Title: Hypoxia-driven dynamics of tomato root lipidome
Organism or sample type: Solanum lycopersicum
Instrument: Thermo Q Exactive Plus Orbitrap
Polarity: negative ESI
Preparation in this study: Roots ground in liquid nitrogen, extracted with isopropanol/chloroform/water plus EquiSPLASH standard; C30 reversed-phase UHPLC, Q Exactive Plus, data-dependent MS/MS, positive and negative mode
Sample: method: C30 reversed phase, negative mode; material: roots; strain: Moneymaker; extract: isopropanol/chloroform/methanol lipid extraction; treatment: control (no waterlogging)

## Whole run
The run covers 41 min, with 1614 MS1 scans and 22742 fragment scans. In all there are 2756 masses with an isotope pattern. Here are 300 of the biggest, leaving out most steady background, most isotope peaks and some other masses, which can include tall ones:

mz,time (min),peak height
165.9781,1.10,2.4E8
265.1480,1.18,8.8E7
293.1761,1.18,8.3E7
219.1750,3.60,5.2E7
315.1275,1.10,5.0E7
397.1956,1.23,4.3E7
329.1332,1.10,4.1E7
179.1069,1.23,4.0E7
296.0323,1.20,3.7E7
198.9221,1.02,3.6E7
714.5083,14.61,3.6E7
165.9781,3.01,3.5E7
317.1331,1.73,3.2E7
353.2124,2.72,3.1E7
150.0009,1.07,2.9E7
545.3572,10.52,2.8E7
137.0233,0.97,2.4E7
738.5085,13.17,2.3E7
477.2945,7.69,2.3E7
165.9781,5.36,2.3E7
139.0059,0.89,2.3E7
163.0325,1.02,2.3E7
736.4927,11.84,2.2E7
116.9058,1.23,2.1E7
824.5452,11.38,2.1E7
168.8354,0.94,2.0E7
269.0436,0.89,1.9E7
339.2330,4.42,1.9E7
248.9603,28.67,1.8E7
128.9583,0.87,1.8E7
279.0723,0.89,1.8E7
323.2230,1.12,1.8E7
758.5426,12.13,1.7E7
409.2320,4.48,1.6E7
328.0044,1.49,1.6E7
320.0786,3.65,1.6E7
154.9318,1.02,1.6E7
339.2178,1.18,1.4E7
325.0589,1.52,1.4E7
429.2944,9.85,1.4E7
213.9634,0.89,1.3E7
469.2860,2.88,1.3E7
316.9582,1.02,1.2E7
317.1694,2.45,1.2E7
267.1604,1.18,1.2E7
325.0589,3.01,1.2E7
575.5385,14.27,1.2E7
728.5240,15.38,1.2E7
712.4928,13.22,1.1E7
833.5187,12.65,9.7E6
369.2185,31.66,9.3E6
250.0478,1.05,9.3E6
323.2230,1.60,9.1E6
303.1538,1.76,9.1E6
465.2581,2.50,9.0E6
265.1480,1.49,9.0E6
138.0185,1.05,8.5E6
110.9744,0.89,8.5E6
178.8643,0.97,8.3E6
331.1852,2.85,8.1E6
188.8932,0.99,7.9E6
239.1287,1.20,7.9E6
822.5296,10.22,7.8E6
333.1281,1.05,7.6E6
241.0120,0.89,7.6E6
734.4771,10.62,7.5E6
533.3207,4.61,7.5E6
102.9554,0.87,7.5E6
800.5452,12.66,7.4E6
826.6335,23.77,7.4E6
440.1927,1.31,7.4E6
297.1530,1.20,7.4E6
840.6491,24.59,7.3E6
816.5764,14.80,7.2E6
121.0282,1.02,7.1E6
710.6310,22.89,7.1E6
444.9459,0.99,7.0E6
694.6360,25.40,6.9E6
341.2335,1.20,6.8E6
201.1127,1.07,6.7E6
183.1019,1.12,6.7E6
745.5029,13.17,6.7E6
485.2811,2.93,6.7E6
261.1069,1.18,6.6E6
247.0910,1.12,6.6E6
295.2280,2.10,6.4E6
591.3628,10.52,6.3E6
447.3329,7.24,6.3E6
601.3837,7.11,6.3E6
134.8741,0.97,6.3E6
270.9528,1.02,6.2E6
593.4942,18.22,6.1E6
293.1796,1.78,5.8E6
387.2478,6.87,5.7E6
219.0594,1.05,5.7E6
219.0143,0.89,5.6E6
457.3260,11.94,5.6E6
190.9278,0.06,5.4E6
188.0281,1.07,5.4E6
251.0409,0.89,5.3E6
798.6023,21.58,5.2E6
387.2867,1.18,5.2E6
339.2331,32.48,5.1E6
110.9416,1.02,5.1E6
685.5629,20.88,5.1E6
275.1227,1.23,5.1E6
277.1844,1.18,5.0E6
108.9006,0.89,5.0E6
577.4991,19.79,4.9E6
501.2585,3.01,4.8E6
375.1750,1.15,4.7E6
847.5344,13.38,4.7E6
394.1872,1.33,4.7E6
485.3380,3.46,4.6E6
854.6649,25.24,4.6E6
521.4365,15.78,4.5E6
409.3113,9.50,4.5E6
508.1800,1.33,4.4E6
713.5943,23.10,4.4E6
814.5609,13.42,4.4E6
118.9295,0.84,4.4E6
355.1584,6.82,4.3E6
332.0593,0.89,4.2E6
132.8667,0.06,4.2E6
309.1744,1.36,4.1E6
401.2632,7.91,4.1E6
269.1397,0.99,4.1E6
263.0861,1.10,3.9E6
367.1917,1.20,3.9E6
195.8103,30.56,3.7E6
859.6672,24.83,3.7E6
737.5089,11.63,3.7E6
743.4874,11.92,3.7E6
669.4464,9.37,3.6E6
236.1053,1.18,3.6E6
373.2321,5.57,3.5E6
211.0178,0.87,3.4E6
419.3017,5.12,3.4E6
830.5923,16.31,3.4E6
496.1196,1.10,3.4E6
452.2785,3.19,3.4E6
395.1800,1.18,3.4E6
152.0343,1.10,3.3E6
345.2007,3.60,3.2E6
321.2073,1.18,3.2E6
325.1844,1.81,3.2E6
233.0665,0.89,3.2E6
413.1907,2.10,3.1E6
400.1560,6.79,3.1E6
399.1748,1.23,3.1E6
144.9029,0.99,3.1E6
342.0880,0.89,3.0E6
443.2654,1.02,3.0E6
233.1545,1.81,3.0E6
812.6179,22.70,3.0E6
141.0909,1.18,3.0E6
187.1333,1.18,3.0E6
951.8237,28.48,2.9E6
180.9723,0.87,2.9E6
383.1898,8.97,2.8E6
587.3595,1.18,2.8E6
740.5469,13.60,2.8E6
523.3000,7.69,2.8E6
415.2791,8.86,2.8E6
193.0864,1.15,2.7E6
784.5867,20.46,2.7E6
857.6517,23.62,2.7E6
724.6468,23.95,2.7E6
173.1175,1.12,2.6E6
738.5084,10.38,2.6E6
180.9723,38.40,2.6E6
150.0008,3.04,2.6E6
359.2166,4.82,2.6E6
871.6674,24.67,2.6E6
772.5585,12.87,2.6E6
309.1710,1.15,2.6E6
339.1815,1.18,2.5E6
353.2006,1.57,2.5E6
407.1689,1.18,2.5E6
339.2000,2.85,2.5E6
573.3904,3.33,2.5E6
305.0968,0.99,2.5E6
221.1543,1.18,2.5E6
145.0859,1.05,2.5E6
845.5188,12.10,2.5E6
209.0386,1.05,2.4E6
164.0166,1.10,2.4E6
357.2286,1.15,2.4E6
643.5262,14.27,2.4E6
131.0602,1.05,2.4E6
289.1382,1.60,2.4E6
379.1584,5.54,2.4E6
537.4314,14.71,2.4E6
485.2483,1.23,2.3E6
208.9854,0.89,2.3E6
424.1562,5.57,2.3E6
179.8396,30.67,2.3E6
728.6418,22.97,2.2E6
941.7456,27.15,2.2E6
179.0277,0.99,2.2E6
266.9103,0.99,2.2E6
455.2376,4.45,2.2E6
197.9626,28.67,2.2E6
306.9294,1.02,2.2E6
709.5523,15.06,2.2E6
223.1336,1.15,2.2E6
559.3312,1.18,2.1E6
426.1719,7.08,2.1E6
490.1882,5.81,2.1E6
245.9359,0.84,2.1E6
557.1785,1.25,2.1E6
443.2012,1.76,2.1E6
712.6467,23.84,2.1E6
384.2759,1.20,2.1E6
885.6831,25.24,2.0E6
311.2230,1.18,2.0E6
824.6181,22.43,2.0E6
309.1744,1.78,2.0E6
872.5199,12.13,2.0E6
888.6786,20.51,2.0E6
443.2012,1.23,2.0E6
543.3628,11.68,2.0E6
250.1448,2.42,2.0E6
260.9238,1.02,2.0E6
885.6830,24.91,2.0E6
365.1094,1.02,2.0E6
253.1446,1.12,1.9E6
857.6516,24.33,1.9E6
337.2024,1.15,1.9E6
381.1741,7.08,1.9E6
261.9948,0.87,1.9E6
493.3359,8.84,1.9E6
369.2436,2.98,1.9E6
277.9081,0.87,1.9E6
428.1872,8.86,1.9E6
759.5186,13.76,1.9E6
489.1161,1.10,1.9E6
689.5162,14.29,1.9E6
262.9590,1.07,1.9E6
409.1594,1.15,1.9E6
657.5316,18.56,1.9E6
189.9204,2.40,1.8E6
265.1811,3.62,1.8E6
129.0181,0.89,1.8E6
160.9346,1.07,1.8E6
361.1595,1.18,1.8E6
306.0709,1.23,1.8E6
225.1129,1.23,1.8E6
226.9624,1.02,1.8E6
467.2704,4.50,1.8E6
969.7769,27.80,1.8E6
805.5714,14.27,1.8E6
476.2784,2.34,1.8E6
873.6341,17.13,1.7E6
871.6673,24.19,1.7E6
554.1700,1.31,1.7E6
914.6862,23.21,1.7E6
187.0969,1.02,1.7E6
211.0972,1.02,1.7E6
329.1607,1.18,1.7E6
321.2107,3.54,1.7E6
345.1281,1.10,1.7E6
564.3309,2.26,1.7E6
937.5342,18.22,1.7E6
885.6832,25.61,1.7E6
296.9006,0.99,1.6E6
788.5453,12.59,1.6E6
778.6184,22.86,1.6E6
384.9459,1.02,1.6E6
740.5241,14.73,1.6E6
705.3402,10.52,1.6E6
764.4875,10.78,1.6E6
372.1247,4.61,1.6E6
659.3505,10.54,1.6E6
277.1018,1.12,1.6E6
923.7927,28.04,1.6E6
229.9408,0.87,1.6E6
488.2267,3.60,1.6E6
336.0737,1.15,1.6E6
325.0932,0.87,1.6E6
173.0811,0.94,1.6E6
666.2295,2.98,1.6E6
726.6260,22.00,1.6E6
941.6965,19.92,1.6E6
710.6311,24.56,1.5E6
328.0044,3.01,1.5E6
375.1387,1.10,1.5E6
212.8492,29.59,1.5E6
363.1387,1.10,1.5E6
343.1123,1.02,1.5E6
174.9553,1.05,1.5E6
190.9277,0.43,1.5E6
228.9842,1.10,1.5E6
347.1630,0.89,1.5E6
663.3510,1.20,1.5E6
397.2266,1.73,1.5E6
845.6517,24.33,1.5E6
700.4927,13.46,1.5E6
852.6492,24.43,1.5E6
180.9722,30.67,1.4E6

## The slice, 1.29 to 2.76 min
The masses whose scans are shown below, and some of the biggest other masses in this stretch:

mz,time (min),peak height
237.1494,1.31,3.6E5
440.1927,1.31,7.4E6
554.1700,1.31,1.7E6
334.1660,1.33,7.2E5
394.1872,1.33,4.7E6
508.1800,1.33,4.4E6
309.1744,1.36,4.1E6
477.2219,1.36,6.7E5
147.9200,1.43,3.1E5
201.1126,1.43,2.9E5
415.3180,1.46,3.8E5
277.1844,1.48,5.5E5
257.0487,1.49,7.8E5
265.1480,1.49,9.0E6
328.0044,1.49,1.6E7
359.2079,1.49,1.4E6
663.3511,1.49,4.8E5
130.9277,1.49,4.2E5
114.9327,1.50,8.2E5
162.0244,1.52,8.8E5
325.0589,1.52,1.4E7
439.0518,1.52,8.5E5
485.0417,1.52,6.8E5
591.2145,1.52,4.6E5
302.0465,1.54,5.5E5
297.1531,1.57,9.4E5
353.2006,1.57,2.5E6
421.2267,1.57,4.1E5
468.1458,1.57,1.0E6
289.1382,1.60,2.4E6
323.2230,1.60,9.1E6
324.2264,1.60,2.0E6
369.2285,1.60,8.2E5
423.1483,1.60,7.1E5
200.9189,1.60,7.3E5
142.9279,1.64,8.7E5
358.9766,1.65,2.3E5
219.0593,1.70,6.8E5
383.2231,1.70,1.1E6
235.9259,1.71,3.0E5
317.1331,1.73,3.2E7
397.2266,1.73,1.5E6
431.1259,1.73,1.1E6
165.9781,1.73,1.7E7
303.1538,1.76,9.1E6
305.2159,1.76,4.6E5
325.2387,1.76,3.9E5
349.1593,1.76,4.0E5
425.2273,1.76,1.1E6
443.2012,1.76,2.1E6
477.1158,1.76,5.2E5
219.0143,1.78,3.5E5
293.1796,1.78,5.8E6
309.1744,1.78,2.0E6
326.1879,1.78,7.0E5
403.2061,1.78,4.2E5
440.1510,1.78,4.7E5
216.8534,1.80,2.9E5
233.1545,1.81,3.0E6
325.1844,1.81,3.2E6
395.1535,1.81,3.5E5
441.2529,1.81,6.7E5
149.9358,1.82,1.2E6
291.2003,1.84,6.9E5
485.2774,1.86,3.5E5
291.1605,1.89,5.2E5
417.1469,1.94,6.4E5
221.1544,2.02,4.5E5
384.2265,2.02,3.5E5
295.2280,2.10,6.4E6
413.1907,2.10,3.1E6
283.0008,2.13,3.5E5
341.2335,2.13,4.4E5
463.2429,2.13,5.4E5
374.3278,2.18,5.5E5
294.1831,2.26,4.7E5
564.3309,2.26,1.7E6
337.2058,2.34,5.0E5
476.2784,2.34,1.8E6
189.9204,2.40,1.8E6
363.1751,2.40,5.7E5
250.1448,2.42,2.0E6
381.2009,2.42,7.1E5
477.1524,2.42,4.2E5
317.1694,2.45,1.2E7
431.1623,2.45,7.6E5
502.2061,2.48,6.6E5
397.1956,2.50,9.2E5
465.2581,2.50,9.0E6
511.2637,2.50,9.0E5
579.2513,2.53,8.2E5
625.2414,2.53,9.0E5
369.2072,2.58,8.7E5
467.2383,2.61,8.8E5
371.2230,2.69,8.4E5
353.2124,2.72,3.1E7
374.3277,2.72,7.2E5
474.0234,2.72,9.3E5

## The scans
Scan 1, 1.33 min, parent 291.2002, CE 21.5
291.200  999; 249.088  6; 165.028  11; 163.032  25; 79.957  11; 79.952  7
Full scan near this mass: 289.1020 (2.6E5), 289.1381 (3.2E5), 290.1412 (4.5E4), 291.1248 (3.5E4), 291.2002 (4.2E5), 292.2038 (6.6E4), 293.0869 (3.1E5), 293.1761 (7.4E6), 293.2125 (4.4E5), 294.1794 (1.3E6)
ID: Composition C15H31O3S-; not identified further. A better scan would help confirm this.

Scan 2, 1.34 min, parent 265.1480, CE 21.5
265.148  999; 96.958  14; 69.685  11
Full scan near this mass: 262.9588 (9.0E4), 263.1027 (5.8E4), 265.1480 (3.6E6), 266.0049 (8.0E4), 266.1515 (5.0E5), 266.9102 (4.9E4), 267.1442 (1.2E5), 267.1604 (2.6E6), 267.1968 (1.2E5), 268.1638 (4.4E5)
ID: Composition C12H25O4S-; not identified further. A better scan would help confirm this.

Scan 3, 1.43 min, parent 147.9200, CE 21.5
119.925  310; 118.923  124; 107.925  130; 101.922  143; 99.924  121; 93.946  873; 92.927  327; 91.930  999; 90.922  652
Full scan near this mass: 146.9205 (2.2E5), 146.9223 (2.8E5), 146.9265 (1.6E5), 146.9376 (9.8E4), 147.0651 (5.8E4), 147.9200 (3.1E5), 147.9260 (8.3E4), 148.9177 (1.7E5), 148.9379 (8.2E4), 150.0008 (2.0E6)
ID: Likely inorganic or metal-containing ion.

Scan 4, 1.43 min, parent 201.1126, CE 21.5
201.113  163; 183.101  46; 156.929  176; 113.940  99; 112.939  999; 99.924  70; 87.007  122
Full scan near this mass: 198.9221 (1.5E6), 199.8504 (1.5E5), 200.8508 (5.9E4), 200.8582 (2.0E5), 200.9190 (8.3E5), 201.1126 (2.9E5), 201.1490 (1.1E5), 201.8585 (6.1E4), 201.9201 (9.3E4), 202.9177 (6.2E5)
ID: Ion C10H17O4-, likely [M-H]- of C10H18O4; structure open. The spectrum may be mixed.

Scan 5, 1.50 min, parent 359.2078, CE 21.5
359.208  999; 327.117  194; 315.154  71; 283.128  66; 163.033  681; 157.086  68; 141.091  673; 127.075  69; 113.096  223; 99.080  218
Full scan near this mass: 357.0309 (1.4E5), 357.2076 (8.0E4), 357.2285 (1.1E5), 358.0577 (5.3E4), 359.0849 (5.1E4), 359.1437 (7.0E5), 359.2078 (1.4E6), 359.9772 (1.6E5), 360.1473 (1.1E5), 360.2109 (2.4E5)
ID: Ion formula probably C18H31O7-. A better scan would help confirm this.

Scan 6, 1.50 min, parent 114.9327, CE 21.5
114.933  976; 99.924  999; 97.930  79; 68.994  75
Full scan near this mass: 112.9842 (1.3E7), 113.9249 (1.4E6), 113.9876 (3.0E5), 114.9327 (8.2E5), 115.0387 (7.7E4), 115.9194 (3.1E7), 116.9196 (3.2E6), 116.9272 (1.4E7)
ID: Likely inorganic or metal-containing ion. A better scan would help confirm this.

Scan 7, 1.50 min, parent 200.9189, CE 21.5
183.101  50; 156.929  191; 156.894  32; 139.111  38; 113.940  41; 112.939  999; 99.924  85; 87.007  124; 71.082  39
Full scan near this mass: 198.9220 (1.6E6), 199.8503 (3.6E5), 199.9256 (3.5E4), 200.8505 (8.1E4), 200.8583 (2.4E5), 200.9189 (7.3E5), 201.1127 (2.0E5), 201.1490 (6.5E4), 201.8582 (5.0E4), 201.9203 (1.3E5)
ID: Likely inorganic or metal-containing ion.

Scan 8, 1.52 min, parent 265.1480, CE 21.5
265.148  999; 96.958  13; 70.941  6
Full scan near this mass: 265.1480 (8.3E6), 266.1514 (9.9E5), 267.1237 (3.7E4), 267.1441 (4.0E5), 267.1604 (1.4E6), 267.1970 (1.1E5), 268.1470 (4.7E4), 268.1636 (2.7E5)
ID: Composition C12H25O4S-; not identified further. A better scan would help confirm this.

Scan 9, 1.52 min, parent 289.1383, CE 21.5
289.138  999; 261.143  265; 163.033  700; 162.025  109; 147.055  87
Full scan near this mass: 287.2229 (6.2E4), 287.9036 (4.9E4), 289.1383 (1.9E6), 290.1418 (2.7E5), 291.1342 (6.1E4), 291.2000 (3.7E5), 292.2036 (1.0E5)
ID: Ion C16H21N2OS-, likely [M-H]- of C16H22N2OS; structure open.
Fragment ions:
289.138: C16H21N2OS- (precursor)
261.143: C15H21N2S-
163.033: C8H7N2S-
162.025: C8H6N2S-•
147.055: C8H7N2O-

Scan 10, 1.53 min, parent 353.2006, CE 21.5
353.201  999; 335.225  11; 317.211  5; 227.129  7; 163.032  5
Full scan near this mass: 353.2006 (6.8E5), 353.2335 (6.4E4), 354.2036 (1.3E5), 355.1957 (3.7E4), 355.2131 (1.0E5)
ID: Ion formula probably C16H33O6S-. Another ion of the same compound would help confirm this.

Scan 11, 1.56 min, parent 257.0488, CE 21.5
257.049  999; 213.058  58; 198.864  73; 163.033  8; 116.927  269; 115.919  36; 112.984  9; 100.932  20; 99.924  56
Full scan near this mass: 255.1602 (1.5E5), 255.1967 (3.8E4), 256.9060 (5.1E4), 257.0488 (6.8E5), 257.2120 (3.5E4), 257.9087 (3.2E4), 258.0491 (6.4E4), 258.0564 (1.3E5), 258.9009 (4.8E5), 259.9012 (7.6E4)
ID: Likely inorganic or metal-containing ion.

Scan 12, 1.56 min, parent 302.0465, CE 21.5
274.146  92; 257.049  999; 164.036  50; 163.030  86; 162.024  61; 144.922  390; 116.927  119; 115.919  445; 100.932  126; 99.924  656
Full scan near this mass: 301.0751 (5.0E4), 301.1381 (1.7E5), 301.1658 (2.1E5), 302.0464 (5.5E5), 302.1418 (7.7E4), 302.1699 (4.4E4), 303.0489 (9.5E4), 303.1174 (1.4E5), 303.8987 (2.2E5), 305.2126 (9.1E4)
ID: Likely inorganic or metal-containing ion.

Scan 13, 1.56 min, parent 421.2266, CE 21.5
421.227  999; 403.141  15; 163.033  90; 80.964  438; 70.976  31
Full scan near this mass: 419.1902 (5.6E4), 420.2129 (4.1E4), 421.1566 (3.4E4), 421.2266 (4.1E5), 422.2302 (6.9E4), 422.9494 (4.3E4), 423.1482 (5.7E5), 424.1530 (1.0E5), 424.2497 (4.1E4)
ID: Composition C20H37O7S-; not identified further. A better scan would help confirm this.

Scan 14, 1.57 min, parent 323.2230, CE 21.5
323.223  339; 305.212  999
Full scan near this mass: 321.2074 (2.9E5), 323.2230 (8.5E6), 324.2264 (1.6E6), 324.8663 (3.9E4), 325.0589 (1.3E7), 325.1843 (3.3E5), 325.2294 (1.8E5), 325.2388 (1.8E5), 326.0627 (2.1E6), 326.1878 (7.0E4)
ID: Ion C19H31O4-, likely [M-H]- of C19H32O4; structure open. A better scan would help confirm this.
Fragment ions:
323.223: C19H31O4- (precursor)
305.212: C19H29O3-
Possible structures for C19H32O4 [M-H]- (probability):
CC12CCC3C(CCC4CCCCC43C)C1C(O)(O)C(O)(O)C2 (0.08)
not listed (0.92)

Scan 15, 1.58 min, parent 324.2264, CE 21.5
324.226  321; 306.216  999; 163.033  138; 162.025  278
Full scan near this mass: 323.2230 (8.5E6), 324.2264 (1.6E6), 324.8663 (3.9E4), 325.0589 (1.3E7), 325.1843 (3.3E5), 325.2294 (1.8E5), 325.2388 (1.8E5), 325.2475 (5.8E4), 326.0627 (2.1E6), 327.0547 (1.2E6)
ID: Composition C19H31O4-; not identified further. The selected precursor is its M+1 isotope peak.

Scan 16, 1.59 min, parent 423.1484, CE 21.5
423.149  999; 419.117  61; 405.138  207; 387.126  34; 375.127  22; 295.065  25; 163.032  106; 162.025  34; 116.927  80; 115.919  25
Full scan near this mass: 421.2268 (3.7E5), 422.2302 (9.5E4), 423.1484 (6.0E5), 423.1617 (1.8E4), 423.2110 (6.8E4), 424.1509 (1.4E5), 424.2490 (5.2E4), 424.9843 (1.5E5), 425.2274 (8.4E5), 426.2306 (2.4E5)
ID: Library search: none. Formula: undetermined. Neutral losses: H2O to 405.138, 2 H2O to 387.126.

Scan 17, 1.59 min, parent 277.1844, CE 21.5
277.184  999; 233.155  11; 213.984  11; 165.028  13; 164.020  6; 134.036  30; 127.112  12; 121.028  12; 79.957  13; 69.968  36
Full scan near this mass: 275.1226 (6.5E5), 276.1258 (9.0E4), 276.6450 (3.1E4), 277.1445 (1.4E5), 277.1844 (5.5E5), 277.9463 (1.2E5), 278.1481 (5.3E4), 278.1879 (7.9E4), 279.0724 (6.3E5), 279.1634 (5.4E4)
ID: Ion formula probably C14H29O3S-. A better scan would help confirm this.

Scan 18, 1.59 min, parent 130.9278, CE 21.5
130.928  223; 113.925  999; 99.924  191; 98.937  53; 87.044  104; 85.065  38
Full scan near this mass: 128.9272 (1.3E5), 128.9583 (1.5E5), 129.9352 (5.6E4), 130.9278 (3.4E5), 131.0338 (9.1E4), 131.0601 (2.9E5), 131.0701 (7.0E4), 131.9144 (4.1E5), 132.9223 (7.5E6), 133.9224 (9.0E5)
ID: Likely inorganic or metal-containing ion. The spectrum may be mixed.

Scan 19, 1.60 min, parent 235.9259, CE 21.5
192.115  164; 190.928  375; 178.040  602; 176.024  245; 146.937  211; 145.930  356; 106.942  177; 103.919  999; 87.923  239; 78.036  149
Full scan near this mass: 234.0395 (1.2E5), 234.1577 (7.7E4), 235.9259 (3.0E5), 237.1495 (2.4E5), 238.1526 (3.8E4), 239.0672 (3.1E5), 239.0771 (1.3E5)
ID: Likely inorganic or metal-containing ion.

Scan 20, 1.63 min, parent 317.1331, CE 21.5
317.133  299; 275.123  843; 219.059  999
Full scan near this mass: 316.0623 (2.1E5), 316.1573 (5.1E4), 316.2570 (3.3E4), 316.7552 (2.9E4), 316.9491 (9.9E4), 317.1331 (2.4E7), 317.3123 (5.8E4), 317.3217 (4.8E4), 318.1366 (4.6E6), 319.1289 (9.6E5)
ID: Ion C17H21N2O2S-, likely [M-H]- of C17H22N2O2S; structure open.
Fragment ions:
317.133: C17H21N2O2S- (precursor)
275.123: C15H19N2OS-
219.059: C11H11N2OS-

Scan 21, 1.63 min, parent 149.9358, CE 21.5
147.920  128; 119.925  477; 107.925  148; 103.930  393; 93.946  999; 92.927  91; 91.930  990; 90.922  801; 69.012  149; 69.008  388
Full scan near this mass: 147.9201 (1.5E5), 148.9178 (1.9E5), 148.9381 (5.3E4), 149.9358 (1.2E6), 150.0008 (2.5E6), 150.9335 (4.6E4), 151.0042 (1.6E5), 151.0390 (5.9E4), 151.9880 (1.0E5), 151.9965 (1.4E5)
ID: Likely inorganic or metal-containing ion. The spectrum may be mixed.

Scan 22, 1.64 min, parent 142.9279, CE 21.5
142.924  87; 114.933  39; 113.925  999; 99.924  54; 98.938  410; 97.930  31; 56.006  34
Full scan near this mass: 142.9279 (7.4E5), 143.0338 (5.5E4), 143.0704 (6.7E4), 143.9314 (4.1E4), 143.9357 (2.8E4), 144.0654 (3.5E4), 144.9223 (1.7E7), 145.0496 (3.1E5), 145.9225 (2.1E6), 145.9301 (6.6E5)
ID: Likely inorganic or metal-containing ion.

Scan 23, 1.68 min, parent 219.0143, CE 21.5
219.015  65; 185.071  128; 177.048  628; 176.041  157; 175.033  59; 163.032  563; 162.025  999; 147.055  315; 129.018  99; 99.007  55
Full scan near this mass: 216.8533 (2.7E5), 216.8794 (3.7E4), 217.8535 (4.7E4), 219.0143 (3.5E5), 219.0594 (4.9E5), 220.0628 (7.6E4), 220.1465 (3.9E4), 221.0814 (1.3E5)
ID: Ion formula probably C7H7O8-. A better scan would help confirm this. The spectrum may be mixed.

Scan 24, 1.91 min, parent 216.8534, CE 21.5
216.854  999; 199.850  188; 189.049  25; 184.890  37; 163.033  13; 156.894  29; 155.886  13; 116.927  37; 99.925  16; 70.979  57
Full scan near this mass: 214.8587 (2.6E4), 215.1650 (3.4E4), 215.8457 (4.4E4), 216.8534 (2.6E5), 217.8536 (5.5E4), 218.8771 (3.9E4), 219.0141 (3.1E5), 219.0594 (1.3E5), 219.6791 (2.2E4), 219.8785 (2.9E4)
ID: Likely inorganic or metal-containing ion.

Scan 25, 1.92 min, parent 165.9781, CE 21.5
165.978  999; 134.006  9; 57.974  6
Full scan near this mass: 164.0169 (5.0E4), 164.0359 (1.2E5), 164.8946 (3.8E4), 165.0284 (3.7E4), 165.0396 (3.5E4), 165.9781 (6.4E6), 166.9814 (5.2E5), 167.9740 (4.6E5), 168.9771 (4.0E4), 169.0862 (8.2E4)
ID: Likely inorganic or metal-containing ion. A better scan would help confirm this.

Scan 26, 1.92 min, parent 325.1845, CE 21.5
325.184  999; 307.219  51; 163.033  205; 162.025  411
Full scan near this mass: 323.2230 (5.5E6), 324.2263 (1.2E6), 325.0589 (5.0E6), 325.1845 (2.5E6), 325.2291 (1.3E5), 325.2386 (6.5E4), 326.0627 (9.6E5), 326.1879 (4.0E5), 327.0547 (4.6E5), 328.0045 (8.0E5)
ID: Composition C18H29O3S-; not identified further. A better scan would help confirm this. The spectrum may be mixed.

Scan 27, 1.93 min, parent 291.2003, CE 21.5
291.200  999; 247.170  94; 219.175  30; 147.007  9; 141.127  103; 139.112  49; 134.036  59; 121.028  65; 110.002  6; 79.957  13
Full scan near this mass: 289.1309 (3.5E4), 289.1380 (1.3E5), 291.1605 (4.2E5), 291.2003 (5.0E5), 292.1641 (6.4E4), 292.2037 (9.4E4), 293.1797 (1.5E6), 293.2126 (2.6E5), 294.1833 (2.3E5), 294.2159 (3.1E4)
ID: Ion formula probably C15H31O3S-.

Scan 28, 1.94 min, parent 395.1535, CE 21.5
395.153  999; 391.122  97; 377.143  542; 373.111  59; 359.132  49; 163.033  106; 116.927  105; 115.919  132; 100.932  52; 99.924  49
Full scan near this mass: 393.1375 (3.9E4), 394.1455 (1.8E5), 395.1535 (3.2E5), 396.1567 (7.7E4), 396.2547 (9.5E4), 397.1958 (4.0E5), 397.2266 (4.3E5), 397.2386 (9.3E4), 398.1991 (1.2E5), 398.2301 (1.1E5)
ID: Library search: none. Tentative formulas, best first: C20H27O6S- 0.56. If right, neutral C20H28O6S, [M-H]-. Under C20H27O6S-: peaks explained: 377.143 C20H25O5S-, 359.132 C20H23O4S-. Neutral losses: H2O to 377.143.

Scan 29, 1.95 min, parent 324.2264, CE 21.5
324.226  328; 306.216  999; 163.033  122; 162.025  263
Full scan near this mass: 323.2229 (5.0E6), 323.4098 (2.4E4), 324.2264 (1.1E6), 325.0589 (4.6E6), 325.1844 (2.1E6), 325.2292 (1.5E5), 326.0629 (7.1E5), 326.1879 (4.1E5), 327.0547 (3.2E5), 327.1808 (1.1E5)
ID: Composition C19H31O4-; not identified further. The selected precursor is its M+1 isotope peak.

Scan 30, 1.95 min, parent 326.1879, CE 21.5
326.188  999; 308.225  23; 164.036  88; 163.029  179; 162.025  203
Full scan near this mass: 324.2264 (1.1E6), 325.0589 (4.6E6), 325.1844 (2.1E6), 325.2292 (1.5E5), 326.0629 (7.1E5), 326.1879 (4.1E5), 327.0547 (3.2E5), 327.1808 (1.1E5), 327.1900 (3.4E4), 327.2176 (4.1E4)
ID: Composition C18H29O3S-; not identified further. The selected precursor is its M+1 isotope peak. The spectrum may be mixed.

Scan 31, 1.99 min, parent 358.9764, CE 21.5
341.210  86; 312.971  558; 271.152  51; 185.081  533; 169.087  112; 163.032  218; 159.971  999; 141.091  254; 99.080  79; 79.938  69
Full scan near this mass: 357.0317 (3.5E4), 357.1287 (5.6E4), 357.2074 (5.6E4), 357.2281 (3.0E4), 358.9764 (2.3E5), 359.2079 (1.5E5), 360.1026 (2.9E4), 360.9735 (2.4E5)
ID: Composition C14H10Cl3N2O3-; not identified further.
Fragment ions:
312.971: C13H8Cl3N2O-
163.032: C10H8Cl-

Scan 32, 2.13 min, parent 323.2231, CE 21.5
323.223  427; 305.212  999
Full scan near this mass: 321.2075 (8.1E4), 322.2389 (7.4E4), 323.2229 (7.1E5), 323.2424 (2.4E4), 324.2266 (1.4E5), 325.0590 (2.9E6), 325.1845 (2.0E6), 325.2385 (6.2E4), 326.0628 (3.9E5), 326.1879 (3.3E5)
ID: Ion C19H31O4-, likely [M-H]- of C19H32O4; structure open.
Fragment ions:
323.223: C19H31O4- (precursor)
305.212: C19H29O3-

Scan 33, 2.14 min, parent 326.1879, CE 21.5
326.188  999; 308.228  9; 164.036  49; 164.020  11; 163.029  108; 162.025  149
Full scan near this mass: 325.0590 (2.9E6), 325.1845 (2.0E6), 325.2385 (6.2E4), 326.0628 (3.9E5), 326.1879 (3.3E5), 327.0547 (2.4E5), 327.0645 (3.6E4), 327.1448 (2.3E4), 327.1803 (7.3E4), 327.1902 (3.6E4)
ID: Composition C18H29O3S-; not identified further. The selected precursor is its M+1 isotope peak. The spectrum may be mixed.

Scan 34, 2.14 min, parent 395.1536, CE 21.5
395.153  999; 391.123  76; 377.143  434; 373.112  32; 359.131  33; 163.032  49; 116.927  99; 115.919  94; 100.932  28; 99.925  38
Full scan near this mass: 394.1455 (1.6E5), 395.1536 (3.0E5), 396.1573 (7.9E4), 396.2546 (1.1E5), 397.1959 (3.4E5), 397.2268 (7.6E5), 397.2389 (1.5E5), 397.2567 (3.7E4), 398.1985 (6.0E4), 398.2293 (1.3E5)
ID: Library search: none. Tentative formulas, best first: C20H27O6S- 0.49. Neutral losses: H2O to 377.143.

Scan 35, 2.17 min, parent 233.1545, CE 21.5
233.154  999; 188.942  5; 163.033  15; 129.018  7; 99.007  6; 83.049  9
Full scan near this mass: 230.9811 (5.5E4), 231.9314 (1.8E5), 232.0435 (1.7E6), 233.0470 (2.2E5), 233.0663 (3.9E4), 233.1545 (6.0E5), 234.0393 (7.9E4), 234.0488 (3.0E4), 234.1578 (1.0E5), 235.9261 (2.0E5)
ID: Ion formula probably C15H21O2-. May be an in-source fragment.

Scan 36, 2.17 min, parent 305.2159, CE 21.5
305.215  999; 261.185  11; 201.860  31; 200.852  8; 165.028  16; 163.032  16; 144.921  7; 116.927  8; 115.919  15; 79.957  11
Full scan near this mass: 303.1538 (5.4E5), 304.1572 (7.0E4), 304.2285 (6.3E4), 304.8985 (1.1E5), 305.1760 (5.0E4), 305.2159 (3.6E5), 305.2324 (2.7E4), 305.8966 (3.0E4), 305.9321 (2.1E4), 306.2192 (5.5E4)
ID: Composition C16H33O3S-; not identified further. A better scan would help confirm this.

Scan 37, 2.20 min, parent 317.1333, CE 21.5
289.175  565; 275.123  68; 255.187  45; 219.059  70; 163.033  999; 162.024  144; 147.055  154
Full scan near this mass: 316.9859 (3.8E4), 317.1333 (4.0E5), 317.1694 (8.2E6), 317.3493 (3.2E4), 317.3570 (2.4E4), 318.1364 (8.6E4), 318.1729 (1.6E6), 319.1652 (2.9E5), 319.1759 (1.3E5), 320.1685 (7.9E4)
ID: Ion formula probably C17H21N2O2S-. A better scan would help confirm this. The spectrum may be mixed.

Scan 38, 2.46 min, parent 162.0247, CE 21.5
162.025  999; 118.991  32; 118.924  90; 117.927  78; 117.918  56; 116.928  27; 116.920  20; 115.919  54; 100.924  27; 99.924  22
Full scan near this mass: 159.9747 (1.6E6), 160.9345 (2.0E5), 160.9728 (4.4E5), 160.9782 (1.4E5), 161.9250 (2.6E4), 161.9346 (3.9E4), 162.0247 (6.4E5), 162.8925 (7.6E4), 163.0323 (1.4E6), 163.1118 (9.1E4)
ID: This mass peaks at the same time as that of scan 9, which has this ion among its fragments, so it may be a piece broken off in the ion source. Going by this scan only: Likely inorganic or metal-containing ion.

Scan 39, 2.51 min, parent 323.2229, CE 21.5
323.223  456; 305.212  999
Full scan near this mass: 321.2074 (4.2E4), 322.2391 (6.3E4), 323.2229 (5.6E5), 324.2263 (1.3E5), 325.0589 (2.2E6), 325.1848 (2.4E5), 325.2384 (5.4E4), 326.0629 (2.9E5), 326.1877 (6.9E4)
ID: Ion C19H31O4-, likely [M-H]- of C19H32O4; structure open.
Fragment ions:
323.223: C19H31O4- (precursor)
305.212: C19H29O3-

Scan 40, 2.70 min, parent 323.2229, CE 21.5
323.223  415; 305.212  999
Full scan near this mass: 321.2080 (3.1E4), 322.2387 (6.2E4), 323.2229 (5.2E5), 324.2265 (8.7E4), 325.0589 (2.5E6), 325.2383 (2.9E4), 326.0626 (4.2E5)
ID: Ion C19H31O4-, likely [M-H]- of C19H32O4; structure open.
Fragment ions:
323.223: C19H31O4- (precursor)
305.212: C19H29O3-

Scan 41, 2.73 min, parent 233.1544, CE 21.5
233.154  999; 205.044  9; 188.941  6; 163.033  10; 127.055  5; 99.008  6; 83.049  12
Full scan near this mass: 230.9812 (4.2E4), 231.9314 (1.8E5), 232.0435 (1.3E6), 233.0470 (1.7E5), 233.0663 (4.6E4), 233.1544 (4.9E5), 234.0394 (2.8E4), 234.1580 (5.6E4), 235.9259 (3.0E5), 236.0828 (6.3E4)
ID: Ion formula probably C15H21O2-. May be an in-source fragment.

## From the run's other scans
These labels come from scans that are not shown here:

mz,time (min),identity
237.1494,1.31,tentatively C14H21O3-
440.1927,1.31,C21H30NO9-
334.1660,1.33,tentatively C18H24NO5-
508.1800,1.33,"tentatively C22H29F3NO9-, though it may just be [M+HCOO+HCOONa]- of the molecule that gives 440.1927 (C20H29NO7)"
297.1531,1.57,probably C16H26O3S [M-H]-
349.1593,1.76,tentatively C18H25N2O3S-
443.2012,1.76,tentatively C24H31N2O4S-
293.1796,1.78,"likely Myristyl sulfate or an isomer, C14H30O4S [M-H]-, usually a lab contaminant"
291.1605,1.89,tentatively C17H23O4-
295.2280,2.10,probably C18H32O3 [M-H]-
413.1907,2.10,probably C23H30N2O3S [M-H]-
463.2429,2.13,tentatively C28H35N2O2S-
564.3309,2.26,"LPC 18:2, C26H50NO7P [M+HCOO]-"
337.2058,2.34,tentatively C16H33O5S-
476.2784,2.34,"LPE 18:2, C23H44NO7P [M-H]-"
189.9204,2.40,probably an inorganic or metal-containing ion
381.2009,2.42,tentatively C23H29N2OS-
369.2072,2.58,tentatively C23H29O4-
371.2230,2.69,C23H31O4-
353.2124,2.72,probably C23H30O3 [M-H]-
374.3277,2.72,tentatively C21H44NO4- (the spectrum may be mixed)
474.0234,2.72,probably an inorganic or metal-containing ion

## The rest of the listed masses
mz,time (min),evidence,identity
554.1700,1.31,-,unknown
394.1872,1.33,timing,probably [M-H]- of the molecule that gives 440.1927 (C20H29NO7)
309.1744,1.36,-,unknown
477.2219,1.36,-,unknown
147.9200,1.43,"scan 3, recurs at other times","probably an inorganic or metal-containing ion (perhaps background, or a peak's tail)"
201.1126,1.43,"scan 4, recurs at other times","probably C10H18O4 [M-H]- (the spectrum may be mixed) (perhaps background, or a peak's tail)"
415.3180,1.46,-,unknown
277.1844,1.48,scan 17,tentatively C14H29O3S-
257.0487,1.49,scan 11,probably an inorganic or metal-containing ion
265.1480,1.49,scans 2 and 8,probably C12H25O4S-
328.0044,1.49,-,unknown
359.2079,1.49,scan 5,tentatively C18H31O7-
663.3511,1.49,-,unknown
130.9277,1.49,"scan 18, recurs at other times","probably an inorganic or metal-containing ion (perhaps background, or a peak's tail)"
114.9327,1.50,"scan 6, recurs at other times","probably an inorganic or metal-containing ion (perhaps background, or a peak's tail)"
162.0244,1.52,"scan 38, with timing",probably an in-source fragment of the molecule that gives 289.1382 (C16H22N2OS)
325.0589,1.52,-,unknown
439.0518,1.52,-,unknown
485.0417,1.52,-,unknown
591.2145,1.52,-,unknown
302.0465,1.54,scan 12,probably an inorganic or metal-containing ion
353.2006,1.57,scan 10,tentatively C16H33O6S-
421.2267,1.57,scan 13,probably C20H37O7S-
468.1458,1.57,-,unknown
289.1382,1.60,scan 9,probably C16H22N2OS [M-H]-
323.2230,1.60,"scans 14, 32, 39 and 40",probably C19H32O4 [M-H]-
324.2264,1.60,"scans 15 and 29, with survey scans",probably an isotope peak of 323.2230
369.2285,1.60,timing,probably [M+HCOO]- of the molecule that gives 323.2230 (C19H32O4)
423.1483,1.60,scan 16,unknown
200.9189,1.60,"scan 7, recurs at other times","probably an inorganic or metal-containing ion (perhaps background, or a peak's tail)"
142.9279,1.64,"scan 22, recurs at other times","probably an inorganic or metal-containing ion (perhaps background, or a peak's tail)"
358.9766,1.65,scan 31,C14H10Cl3N2O3-
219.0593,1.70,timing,probably an in-source fragment of the molecule that gives 317.1331 (C17H22N2O2S)
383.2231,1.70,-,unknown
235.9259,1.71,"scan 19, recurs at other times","probably an inorganic or metal-containing ion (perhaps background, or a peak's tail)"
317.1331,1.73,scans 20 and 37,probably C17H22N2O2S [M-H]-
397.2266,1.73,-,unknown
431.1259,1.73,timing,probably [M+CF3COO]- of the molecule that gives 317.1331 (C17H22N2O2S)
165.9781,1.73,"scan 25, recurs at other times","probably an inorganic or metal-containing ion (perhaps background, or a peak's tail)"
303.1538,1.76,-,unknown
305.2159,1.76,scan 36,probably C16H33O3S-
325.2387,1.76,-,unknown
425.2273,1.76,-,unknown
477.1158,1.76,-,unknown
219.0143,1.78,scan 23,tentatively C7H7O8- (the spectrum may be mixed)
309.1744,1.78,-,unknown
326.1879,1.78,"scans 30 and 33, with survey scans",probably an isotope peak of 325.1844
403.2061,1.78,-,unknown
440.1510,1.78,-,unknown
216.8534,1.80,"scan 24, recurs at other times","probably an inorganic or metal-containing ion (perhaps background, or a peak's tail)"
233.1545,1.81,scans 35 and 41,tentatively C15H21O2-
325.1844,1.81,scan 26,probably C18H29O3S- (the spectrum may be mixed)
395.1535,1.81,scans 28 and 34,unknown
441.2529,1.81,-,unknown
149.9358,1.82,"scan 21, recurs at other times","probably an inorganic or metal-containing ion (perhaps background, or a peak's tail)"
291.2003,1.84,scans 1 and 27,probably C15H31O3S-
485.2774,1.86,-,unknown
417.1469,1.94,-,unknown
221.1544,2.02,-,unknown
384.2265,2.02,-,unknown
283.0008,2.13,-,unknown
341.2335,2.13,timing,probably [M+HCOO]- of the molecule that gives 295.2280 (C18H32O3)
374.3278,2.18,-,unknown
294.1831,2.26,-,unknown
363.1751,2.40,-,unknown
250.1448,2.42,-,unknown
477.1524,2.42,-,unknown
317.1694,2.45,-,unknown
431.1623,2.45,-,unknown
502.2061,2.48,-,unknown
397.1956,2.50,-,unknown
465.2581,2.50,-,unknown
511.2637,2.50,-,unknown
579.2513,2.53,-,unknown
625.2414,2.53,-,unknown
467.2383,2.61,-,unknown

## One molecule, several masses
- At 1.31 min, 2 masses probably come from one molecule, C20H29NO7: 440.1927 [M+HCOO]- and 394.1872 [M-H]-.
- At 1.60 min, 2 masses probably come from one molecule, C19H32O4: 323.2230 [M-H]- and 369.2285 [M+HCOO]-.
- At 1.60 min, 2 masses probably come from one molecule, C16H22N2OS: 289.1382 [M-H]- and 162.0244 fragment.
- At 1.73 min, 3 masses probably come from one molecule, C17H22N2O2S: 317.1331 [M-H]-, 431.1259 [M+CF3COO]- and 219.0593 fragment.
- At 2.10 min, 2 masses probably come from one molecule, C18H32O3: 295.2280 [M-H]- and 341.2335 [M+HCOO]-.